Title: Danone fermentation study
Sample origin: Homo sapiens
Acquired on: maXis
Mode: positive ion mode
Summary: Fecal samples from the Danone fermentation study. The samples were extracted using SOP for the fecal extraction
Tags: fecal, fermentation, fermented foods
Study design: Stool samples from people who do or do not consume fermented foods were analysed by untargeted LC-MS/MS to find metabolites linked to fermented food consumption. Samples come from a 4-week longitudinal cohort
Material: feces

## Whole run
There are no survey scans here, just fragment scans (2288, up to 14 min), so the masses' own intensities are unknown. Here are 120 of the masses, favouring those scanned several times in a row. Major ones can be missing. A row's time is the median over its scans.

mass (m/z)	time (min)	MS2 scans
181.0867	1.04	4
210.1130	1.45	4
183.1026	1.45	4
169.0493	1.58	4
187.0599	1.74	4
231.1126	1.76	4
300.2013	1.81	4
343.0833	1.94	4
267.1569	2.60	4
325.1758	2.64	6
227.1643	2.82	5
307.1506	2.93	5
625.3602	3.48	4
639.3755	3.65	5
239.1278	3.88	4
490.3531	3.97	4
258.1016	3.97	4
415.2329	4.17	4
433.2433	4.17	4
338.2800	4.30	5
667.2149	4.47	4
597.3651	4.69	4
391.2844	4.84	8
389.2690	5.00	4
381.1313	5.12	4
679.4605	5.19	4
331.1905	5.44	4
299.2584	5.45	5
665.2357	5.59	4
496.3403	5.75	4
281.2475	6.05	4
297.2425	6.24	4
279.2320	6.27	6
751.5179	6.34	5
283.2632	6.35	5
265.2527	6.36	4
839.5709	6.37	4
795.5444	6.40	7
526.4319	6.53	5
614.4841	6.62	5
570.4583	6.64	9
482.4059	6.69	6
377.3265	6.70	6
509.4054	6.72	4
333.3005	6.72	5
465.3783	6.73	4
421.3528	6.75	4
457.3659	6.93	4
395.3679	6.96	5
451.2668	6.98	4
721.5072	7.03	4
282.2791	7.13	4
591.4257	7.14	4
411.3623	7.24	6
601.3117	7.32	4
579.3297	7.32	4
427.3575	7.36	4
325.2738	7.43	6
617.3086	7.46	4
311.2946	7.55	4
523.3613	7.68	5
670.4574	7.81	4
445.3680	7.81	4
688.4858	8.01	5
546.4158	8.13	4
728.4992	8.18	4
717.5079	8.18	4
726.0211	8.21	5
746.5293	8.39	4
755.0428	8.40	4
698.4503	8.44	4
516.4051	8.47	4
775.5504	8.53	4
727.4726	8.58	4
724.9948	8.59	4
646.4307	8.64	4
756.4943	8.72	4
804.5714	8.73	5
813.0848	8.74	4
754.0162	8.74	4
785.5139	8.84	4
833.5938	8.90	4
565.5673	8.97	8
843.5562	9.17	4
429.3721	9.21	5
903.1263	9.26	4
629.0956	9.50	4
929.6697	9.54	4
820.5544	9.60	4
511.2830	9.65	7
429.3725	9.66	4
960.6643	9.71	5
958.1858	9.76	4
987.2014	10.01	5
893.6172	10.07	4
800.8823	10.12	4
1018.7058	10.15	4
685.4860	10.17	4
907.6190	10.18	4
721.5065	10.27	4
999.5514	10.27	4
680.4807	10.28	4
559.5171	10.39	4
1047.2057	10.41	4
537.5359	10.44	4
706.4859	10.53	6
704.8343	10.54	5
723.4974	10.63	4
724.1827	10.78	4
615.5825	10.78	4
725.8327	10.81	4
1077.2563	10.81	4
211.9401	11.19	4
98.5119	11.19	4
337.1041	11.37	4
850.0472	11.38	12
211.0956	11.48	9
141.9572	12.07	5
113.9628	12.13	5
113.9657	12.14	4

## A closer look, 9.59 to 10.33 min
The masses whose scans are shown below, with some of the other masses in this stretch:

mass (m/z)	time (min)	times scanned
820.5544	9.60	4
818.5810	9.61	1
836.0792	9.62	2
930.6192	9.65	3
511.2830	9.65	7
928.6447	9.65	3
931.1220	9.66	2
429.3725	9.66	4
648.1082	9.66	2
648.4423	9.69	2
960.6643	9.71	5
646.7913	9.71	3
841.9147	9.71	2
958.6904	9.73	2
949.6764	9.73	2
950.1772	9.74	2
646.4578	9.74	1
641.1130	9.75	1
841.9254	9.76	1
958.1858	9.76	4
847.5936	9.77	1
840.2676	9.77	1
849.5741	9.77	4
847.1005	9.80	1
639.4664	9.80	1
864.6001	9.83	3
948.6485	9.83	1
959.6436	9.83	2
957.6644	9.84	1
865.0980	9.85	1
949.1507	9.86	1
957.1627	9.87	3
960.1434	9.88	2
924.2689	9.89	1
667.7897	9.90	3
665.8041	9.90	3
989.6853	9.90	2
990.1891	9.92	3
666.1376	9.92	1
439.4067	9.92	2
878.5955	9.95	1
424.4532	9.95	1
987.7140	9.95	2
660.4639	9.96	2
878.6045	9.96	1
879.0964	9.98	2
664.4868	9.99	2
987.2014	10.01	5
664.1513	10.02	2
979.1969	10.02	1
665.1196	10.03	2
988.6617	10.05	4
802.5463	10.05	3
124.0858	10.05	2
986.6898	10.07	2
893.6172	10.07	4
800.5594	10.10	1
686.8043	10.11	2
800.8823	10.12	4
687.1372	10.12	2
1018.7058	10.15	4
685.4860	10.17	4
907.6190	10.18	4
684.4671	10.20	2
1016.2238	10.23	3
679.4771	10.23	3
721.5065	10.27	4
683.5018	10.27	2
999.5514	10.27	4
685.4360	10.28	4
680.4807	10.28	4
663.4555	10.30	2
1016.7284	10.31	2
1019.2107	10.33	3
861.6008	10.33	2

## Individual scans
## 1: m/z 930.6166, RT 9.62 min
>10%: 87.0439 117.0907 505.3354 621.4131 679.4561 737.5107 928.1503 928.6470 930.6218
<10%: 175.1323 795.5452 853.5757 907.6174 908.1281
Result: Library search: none. No formula scored well. Small ions: 117.0907 C6H13O2+, 87.0439 C4H7O2+.

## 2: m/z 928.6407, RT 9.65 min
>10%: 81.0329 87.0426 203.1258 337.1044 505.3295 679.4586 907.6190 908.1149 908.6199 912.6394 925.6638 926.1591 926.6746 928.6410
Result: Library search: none. No formula scored well.

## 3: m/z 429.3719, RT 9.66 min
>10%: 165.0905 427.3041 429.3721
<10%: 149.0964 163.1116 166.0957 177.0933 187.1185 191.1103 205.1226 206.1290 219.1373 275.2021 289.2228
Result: The ion is C29H49O2+. Class: Prenol lipids.
Peak formulas, by exact mass: m/z 149.0964 C10H13O+ | m/z 163.1116 C11H15O+ | m/z 165.0905 C10H13O2+ | m/z 205.1226 C13H17O2+ | m/z 219.1373 C14H19O2+ | m/z 429.3721 precursor

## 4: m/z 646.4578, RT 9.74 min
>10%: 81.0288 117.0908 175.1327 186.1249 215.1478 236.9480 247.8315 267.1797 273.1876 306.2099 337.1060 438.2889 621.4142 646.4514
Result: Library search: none. No formula scored well. Small ions: 117.0908 C6H13O2+.

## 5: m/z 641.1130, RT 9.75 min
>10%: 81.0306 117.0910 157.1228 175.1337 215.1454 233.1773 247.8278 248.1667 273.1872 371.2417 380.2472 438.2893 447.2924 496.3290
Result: Ion formula probably C30H25O16+. This scan alone may not settle the call. Some main peaks are unassigned, so the spectrum may be mixed.

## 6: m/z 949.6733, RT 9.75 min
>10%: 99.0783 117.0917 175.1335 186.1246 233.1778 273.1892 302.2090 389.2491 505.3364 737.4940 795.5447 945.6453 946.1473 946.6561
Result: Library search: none. No formula scored well.

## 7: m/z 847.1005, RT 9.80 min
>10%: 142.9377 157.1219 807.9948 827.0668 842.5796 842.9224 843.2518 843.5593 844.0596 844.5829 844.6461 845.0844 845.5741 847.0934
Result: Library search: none. No formula scored well. Small ions: 157.1219 C9H17O2+.

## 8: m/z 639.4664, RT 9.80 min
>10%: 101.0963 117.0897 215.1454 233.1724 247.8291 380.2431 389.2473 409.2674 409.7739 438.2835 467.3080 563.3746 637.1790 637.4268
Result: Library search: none. No formula scored well. Small ions: 101.0963 C6H13O+.

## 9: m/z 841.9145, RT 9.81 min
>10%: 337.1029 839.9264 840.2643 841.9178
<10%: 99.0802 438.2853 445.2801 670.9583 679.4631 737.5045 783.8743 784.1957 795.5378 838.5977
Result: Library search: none. No formula scored well. Small ions: 99.0802 C6H11O+.

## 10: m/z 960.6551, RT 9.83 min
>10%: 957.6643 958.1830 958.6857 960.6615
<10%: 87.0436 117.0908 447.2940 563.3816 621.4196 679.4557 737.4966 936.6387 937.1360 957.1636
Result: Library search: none. No formula scored well. Small ions: 117.0908 C6H13O2+, 87.0436 C4H7O2+.

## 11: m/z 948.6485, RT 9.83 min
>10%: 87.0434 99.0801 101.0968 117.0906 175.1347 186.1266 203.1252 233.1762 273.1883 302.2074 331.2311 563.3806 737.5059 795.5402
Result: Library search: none. No formula scored well. Small ions: 117.0906 C6H13O2+, 99.0801 C6H11O+, 87.0434 C4H7O2+.

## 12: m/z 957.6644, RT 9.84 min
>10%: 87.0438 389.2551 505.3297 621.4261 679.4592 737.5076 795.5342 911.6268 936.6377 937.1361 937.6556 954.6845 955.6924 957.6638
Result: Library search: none. No formula scored well. Losses from the precursor: HF to 937.6556. Small ions: 87.0438 C4H7O2+.

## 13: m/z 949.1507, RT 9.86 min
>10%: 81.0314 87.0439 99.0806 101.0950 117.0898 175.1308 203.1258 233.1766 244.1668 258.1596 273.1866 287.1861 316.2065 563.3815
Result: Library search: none. No formula scored well. Small ions: 99.0806 C6H11O+, 87.0439 C4H7O2+.

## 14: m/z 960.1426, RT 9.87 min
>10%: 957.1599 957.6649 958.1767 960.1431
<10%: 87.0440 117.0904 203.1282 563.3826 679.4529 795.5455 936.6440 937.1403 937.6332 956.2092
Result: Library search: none. No formula scored well. Small ions: 87.0440 C4H7O2+.

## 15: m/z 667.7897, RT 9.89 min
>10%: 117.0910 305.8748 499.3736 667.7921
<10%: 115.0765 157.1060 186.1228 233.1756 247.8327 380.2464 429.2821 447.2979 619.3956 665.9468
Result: Reads as inorganic or metal-containing ion. This scan alone may not settle the call.

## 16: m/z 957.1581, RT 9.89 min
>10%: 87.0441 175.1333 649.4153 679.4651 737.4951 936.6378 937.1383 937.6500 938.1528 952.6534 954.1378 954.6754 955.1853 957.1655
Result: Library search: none. No formula scored well. Small ions: 87.0441 C4H7O2+.

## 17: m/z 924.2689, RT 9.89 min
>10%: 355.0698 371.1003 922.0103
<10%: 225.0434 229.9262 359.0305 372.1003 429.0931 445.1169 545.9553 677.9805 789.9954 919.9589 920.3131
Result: Reads as siloxane background ion. This scan alone may not settle the call.

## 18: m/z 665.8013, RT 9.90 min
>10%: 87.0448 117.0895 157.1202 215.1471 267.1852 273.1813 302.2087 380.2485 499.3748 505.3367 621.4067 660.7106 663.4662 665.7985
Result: Reads as inorganic or metal-containing ion. This scan alone may not settle the call.

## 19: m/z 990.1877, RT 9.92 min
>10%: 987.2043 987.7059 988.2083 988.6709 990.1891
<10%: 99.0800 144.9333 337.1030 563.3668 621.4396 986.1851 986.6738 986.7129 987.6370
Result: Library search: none. No formula scored well. Small ions: 99.0800 C6H11O+.

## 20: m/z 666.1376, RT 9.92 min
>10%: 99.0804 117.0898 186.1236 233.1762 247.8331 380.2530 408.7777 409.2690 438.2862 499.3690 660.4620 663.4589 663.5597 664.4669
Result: Reads as inorganic or metal-containing ion. This scan alone may not settle the call.

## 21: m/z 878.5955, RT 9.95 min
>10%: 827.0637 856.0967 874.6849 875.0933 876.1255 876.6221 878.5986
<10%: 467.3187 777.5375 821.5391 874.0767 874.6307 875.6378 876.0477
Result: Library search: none. No formula scored well.

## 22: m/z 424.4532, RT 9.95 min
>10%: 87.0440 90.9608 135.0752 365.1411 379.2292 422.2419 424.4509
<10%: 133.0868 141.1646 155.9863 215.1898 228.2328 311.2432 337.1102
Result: Ion formula probably C28H58NO+. This scan alone may not settle the call.

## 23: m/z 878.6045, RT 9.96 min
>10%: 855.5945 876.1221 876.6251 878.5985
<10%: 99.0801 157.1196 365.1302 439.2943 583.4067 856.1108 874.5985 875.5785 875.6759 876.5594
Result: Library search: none. No formula scored well. Small ions: 99.0801 C6H11O+.

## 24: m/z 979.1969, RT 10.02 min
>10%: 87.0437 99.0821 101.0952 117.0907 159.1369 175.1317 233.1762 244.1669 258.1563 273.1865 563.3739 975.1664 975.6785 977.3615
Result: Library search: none. No formula scored well. Small ions: 117.0907 C6H13O2+, 87.0437 C4H7O2+.

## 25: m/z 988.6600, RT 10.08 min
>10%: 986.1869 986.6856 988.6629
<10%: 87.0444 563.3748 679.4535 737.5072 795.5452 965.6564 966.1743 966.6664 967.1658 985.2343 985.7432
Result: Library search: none. No formula scored well. Small ions: 87.0444 C4H7O2+.

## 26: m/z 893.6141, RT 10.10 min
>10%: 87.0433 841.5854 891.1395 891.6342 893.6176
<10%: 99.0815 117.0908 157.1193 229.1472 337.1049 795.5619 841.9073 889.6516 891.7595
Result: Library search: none. No formula scored well. Small ions: 117.0908 C6H13O2+, 87.0433 C4H7O2+.

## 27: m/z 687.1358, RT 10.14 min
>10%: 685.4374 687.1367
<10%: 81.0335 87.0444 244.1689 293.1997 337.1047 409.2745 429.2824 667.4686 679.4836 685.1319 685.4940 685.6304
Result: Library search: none. No formula scored well. Small ions: 87.0444 C4H7O2+, 81.0335 C5H5O+.

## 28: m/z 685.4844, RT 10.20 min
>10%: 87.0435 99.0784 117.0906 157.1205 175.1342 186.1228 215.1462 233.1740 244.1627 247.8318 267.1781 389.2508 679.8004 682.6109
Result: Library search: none. No formula scored well. Small ions: 117.0906 C6H13O2+, 87.0435 C4H7O2+.

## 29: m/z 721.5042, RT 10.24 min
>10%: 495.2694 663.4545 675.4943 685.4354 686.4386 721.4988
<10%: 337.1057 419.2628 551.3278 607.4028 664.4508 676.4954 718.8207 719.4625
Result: Ion formula probably C44H70N2O4P+. Another ion of the same compound would help confirm this. Some main peaks are unassigned, so the spectrum may be mixed.

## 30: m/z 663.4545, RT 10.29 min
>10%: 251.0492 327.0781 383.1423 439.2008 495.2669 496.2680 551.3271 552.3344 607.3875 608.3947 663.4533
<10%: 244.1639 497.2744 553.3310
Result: [M+H]+, C42H63O4P, CC(C)(C)c1ccc(OP(=O)(Oc2ccc(C(C)(C)C)cc2C(C)(C)C)Oc2ccc(C(C)(C)C)cc2C(C)(C)C)c(C(C)(C)C)c1, Tris(2,4-di-tert-butylphenyl)phosphate [level 2].
Peak formulas, by exact mass: m/z 327.0781 C18H16O4P+ | m/z 439.2008 C26H32O4P+ | m/z 551.3271 C34H48O4P+ | m/z 552.3344 C34H49O4P+• | m/z 607.3875 C38H56O4P+ loss of C4H8 | m/z 663.4533 precursor

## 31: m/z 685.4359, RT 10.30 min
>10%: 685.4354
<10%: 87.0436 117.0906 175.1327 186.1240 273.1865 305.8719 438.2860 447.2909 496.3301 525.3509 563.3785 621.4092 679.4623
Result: Elutes with scan 30, and together they fit one molecule, C42H63O4P, as [M+H]+ there and [M+Na]+ here. The ion is then C42H63NaO4P+.

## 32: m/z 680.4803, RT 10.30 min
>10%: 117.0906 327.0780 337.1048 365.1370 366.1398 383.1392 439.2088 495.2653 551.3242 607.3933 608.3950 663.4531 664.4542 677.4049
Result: Appears at about the same time as scan 30, and the two masses fit one molecule, C42H63O4P, as [M+H]+ there and [M+NH4]+ here. [M+NH4]+ of C42H63O4P, probably Tris(2,4-di-tert-butylphenyl)phosphate, CC(C)(C)c1ccc(OP(=O)(Oc2ccc(C(C)(C)C)cc2C(C)(C)C)Oc2ccc(C(C)(C)C)cc2C(C)(C)C)c(C(C)(C)C)c1.

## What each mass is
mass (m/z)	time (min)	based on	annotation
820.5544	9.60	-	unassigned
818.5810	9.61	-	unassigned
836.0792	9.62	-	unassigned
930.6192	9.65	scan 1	unassigned
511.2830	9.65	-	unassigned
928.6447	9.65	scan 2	unassigned
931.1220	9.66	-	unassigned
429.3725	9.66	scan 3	C29H49O2+
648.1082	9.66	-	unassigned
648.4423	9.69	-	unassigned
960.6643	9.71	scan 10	unassigned
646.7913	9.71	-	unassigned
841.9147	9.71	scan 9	unassigned
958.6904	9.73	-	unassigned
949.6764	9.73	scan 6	unassigned
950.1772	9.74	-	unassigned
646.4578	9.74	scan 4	unassigned
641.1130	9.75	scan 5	tentatively C30H25O16+ (the spectrum may be mixed)
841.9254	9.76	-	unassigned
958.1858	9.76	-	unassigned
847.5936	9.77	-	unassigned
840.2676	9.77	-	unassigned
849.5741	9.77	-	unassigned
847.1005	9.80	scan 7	unassigned
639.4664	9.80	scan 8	unassigned
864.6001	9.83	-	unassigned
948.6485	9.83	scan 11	unassigned
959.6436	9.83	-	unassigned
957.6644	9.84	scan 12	unassigned
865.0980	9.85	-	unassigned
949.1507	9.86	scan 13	unassigned
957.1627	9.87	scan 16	unassigned
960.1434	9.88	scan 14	unassigned
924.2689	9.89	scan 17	probably a siloxane background ion
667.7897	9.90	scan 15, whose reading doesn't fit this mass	unassigned
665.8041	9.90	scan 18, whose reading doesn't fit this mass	unassigned
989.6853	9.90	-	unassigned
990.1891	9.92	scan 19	unassigned
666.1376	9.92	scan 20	probably an inorganic or metal-containing ion
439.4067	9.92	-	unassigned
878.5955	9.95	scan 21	unassigned
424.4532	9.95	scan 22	tentatively C28H58NO+
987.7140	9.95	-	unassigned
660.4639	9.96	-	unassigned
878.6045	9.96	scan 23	unassigned
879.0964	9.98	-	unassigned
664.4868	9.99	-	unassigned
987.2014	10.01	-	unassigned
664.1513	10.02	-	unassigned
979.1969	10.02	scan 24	unassigned
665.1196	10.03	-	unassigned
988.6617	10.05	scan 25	unassigned
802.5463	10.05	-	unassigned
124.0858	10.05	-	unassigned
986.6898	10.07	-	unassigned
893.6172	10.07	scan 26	unassigned
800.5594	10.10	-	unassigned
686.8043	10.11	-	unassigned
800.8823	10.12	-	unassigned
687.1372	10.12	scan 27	unassigned
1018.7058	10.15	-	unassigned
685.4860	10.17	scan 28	unassigned
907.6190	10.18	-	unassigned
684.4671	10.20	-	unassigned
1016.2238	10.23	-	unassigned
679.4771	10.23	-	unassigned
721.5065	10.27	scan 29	tentatively C44H70N2O4P+ (the spectrum may be mixed)
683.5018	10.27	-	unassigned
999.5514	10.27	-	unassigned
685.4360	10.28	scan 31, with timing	probably [M+Na]+ of the molecule that gives 663.4555 (putatively Tris(2,4-di-tert-butylphenyl)phosphate), usually a lab contaminant
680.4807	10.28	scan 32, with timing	probably [M+NH4]+ of the molecule that gives 663.4555 (putatively Tris(2,4-di-tert-butylphenyl)phosphate), usually a lab contaminant
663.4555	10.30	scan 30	putatively Tris(2,4-di-tert-butylphenyl)phosphate, C42H63O4P [M+H]+, usually a lab contaminant
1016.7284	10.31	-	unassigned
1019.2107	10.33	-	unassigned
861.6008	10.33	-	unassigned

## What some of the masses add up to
- At 10.30 min, 3 masses probably come from one molecule, putatively Tris(2,4-di-tert-butylphenyl)phosphate (C42H63O4P), usually a lab contaminant: 663.4555 [M+H]+, 685.4360 [M+Na]+ and 680.4807 [M+NH4]+.